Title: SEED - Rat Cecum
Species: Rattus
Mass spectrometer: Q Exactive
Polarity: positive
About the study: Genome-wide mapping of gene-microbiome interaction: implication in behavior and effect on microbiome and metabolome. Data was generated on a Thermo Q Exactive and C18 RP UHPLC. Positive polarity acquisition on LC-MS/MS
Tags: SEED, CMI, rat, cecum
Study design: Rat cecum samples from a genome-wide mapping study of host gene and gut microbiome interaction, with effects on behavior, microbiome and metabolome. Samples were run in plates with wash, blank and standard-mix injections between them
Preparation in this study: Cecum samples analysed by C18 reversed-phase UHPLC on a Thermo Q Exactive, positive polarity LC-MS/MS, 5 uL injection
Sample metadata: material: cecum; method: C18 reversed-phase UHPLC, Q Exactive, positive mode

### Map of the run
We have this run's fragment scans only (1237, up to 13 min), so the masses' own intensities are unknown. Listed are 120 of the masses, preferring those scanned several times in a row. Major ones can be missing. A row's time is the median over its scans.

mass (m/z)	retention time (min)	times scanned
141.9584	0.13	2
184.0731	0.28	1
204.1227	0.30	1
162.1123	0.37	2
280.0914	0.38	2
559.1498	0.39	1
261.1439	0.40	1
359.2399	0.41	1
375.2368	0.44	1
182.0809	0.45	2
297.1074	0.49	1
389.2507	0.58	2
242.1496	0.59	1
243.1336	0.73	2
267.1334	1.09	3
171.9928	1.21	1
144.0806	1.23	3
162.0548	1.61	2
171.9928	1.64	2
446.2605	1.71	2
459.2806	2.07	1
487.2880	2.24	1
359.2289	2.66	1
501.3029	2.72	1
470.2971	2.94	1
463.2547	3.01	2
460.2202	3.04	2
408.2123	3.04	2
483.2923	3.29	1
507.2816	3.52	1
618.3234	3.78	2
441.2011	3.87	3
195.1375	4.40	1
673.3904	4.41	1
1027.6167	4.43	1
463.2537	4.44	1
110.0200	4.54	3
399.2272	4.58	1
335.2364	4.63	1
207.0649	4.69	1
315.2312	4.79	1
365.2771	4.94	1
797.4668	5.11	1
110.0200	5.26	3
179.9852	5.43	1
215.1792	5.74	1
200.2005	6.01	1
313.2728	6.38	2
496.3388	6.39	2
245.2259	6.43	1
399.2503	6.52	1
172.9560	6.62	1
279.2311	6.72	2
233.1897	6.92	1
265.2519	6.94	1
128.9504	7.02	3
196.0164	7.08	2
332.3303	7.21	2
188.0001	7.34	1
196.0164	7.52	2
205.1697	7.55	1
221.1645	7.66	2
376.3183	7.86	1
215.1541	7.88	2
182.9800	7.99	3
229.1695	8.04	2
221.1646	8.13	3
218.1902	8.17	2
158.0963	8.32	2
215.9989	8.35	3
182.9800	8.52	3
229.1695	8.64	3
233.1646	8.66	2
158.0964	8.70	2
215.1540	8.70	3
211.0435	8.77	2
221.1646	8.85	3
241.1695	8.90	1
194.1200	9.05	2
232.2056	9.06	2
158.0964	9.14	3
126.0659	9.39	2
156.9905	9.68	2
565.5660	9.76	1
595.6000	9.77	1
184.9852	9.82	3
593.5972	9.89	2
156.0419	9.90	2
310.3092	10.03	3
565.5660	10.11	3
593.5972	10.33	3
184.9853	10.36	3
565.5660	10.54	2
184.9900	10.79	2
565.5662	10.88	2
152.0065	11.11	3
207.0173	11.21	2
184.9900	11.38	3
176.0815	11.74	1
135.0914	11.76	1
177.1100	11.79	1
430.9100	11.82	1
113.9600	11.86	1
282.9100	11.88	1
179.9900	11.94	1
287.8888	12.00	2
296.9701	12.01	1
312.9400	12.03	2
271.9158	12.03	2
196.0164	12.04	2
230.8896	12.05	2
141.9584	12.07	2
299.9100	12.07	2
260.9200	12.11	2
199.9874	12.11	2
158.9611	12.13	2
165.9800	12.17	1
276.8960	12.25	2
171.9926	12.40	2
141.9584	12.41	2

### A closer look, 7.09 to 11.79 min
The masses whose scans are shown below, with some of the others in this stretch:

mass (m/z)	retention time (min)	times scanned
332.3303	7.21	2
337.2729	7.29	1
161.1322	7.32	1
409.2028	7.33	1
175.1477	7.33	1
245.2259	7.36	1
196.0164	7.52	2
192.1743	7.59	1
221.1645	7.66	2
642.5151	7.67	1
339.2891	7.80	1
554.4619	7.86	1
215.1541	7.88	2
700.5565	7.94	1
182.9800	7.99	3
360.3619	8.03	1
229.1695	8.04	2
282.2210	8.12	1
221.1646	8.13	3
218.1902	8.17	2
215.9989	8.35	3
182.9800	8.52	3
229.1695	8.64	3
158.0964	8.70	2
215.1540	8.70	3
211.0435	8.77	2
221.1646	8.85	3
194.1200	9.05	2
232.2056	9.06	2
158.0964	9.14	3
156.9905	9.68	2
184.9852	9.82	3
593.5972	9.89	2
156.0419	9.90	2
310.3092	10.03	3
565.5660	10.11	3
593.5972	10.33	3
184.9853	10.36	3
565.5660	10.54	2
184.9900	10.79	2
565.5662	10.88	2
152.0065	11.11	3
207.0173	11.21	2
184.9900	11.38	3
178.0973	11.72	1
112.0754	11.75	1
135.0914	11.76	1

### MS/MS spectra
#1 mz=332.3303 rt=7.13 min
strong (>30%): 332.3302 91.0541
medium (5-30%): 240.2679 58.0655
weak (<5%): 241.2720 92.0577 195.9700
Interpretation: The ion is C23H42N+. Confidence 1.00. Class: Benzene and substituted derivatives.
Assigned peaks: 58.0655 C3H8N+; 91.0541 C7H7+; 240.2679 C16H34N+; 332.3302 C23H42N+ (precursor)

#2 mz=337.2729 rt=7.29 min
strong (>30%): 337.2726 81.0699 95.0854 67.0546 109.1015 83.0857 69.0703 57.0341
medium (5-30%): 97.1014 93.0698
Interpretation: The ion is C21H37O3+. Confidence 1.00.
Assigned peaks: 57.0341 C3H5O+; 67.0546 C5H7+; 69.0703 C5H9+; 81.0699 C6H9+; 83.0857 C6H11+; 93.0698 C7H9+; 95.0854 C7H11+; 97.1014 C7H13+; 109.1015 C8H13+; 337.2726 C21H37O3+ (precursor)

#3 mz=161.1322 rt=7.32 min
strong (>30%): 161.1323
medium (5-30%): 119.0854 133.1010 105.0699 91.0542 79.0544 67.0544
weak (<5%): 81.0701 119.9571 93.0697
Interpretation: The ion is C12H17+. Confidence 1.00.
Assigned peaks: 67.0544 C5H7+; 79.0544 C6H7+; 81.0701 C6H9+; 91.0542 C7H7+; 93.0697 C7H9+; 105.0699 C8H9+; 119.0854 C9H11+; 133.1010 C10H13+; 161.1323 C12H17+ (precursor)

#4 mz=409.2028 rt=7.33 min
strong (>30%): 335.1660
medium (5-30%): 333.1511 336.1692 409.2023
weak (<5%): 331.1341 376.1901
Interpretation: Ranked ion formulas (unconfirmed): C23H26FN4O2+ 0.23.

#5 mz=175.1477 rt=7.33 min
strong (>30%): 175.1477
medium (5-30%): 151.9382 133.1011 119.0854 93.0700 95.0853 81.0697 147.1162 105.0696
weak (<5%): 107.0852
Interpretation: The ion is C13H19+. Confidence 1.00.
Assigned peaks: 81.0697 C6H9+; 93.0700 C7H9+; 95.0853 C7H11+; 105.0696 C8H9+; 107.0852 C8H11+; 119.0854 C9H11+; 133.1011 C10H13+; 147.1162 C11H15+; 175.1477 C13H19+ (precursor)

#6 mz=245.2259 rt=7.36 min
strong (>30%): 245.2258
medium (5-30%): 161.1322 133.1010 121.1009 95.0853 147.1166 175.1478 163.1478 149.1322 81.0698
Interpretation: The ion is C18H29+. Confidence 1.00.
Assigned peaks: 81.0698 C6H9+; 95.0853 C7H11+; 121.1009 C9H13+; 133.1010 C10H13+; 147.1166 C11H15+; 149.1322 C11H17+; 161.1322 C12H17+; 163.1478 C12H19+; 175.1478 C13H19+; 245.2258 C18H29+ (precursor)

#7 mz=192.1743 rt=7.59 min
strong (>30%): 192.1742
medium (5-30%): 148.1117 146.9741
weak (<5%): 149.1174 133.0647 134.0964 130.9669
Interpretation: The ion is C13H22N+. Confidence 0.99.
Assigned peaks: 134.0964 C9H12N+; 148.1117 C10H14N+; 192.1742 C13H22N+ (precursor)

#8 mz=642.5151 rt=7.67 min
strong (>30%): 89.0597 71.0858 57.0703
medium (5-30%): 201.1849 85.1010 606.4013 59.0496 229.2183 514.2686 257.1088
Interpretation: Ion C33H72NO10+, likely [M+NH4]+ of C33H68O10; structure open. Confidence 0.90.
Assigned peaks: 57.0703 C4H9+; 59.0496 C3H7O+; 71.0858 C5H11+; 85.1010 C6H13+; 89.0597 C4H9O2+; 201.1849 C12H25O2+
Candidates for C33H68O10 [M+NH4]+, with the chance of each: CCCCCCCCCCCCOCC(C)OCC(C)OCC(C)OCCOCCOCCOCCOCCOCCO, p=15%; CCCCCCCCCCCCCOCC(C)OCC(C)OCCOCCOCCOCCOCCOCCOCCO, p=6%; not listed, p=79%

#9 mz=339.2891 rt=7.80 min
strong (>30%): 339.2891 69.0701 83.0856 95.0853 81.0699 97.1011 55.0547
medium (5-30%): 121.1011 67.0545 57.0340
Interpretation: Ion C21H39O3+, likely [M+H-H2O]+ of C21H40O4; structure open. Confidence 0.98. Class: Glycerolipids.
Assigned peaks: 55.0547 C4H7+; 57.0340 C3H5O+; 67.0545 C5H7+; 69.0701 C5H9+; 81.0699 C6H9+; 83.0856 C6H11+; 95.0853 C7H11+; 97.1011 C7H13+; 121.1011 C9H13+; 339.2891 C21H39O3+ (precursor)

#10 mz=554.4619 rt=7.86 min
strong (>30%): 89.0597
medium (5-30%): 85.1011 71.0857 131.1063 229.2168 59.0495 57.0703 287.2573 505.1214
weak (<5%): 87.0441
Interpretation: Ion C29H64NO8+, likely [M+NH4]+ of C29H60O8; structure open. Confidence 0.97. Class: Organooxygen compounds.
Assigned peaks: 57.0703 C4H9+; 59.0495 C3H7O+; 71.0857 C5H11+; 85.1011 C6H13+; 87.0441 C4H7O2+; 131.1063 C7H15O2+; 229.2168 C14H29O2+; 287.2573 C17H35O3+

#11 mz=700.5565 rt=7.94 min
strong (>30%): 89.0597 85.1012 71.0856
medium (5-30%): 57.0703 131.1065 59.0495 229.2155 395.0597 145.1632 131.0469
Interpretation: Ion C36H78NO11+, likely [M+NH4]+ of C36H74O11; structure open. Confidence 0.91.
Assigned peaks: 57.0703 C4H9+; 59.0495 C3H7O+; 71.0856 C5H11+; 85.1012 C6H13+; 89.0597 C4H9O2+; 131.1065 C7H15O2+; 229.2155 C14H29O2+
Candidates for C36H74O11 [M+NH4]+, with the chance of each: CCCCCCCCCCCCOCC(C)OCC(C)OCC(C)OCC(C)OCCOCCOCCOCCOCCOCCO, p=10%; CCCCCCCCCCCCOCCOCCOCCOCCOCCOCCOCCOCCOCCOCCOCCCC, p=9%; CCCCCCCCCCCCCCCCOCCOCCOCCOCCOCCOCCOCCOCCOCCOCCO, p=8%; not listed, p=73%

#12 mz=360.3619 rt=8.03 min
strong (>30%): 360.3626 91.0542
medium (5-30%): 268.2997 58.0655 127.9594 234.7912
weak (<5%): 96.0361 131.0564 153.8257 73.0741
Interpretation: [M]+ of C25H46N: Cetalkonium, CCCCCCCCCCCCCCCC[N+](C)(C)Cc1ccccc1, or an isomer much like it. Confidence 0.96. Class: Benzene and substituted derivatives.
Assigned peaks: 58.0655 C3H8N+; 91.0542 C7H7+; 268.2997 C18H38N+; 360.3626 C25H46N+ (precursor)

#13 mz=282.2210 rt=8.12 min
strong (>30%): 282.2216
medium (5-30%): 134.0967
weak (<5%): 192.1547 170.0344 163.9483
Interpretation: Ion C20H28N+, likely [M+H]+ of C20H27N; structure open. Confidence 0.87.
Assigned peaks: 134.0967 C9H12N+; 282.2216 C20H28N+ (precursor)

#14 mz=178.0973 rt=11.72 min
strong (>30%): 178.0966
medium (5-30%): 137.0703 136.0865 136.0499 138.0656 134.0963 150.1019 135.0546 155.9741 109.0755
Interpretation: The ion is C9H12N3O+. Confidence 0.97.
Assigned peaks: 109.0755 C6H9N2+; 135.0546 C7H7N2O+; 136.0499 C6H6N3O+; 136.0865 C7H10N3+; 137.0703 C7H9N2O+; 138.0656 C6H8N3O+; 150.1019 C8H12N3+; 178.0966 C9H12N3O+ (precursor)

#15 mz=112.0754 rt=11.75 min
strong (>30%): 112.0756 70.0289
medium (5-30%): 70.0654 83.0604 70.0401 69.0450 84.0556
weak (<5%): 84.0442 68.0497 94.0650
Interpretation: Ion C6H10NO+, likely [M+H]+ of C6H9NO; structure open. Confidence 0.96.
Assigned peaks: 68.0497 C4H6N+; 70.0289 C3H4NO+; 70.0654 C4H8N+; 84.0442 C4H6NO+; 94.0650 C6H8N+; 112.0756 C6H10NO+ (precursor)
Candidates for C6H9NO [M+H]+, with the chance of each: N-Vinyl-2-pyrrolidone, C=CN1CCCC1=O, p=8%; 2-methyl-3,5-dihydro-2H-pyridin-4-one, CC1CC(=O)CC=N1, p=5%; Cc1nc(C)c(C)o1, p=4%; 4-[(E)-prop-1-enyl]azetidin-2-one, CC=CC1CC(=O)N1, p=3%; not listed, p=80%

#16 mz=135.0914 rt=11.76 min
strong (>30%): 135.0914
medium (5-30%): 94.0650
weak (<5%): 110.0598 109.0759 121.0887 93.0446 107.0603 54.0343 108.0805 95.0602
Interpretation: The ion is C8H11N2+. Confidence 0.99.
Assigned peaks: 54.0343 C3H4N+; 93.0446 C5H5N2+; 94.0650 C6H8N+; 95.0602 C5H7N2+; 107.0603 C6H7N2+; 108.0805 C7H10N+; 109.0759 C6H9N2+; 135.0914 C8H11N2+ (precursor)

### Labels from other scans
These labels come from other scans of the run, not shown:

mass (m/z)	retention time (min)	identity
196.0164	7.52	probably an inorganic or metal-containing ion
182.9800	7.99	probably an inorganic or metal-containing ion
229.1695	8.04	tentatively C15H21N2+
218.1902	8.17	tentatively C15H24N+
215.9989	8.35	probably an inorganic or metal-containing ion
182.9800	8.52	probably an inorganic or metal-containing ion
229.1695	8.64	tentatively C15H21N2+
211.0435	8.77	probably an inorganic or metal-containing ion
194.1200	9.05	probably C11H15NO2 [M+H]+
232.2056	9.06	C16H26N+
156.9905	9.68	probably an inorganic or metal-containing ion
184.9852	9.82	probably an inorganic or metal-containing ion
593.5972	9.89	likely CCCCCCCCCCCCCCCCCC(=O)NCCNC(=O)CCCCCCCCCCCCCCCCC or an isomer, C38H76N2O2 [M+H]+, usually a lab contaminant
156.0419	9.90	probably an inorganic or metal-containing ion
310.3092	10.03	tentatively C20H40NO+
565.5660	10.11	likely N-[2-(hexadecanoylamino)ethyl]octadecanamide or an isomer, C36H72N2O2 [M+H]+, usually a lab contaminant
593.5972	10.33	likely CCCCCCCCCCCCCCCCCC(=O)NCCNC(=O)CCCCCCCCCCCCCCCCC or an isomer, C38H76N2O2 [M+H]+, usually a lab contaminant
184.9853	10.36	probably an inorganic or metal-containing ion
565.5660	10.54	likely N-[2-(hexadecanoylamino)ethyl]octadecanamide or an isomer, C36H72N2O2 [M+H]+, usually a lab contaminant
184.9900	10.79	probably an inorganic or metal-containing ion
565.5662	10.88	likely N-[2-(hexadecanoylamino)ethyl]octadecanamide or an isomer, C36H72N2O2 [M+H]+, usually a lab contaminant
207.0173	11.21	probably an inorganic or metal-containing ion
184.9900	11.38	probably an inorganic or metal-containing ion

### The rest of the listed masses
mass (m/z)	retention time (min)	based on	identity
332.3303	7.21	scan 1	C23H42N+
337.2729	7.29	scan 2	C21H37O3+
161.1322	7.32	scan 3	C12H17+
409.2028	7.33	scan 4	unknown
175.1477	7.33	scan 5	C13H19+
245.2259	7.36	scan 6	C18H29+
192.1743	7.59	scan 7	C13H22N+
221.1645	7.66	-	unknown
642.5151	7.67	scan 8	probably C33H68O10 [M+NH4]+
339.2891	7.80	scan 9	probably C21H40O4 [M+H-H2O]+
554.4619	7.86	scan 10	probably C29H60O8 [M+NH4]+
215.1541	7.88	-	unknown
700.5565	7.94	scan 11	probably C36H74O11 [M+NH4]+
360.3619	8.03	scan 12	Cetalkonium or an isomer, C25H46N [M]+, usually a lab contaminant
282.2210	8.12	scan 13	probably C20H27N [M+H]+
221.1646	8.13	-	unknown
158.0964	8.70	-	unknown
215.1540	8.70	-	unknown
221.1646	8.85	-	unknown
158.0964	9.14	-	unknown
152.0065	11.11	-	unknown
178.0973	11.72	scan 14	C9H12N3O+
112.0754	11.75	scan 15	probably C6H9NO [M+H]+
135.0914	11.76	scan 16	C8H11N2+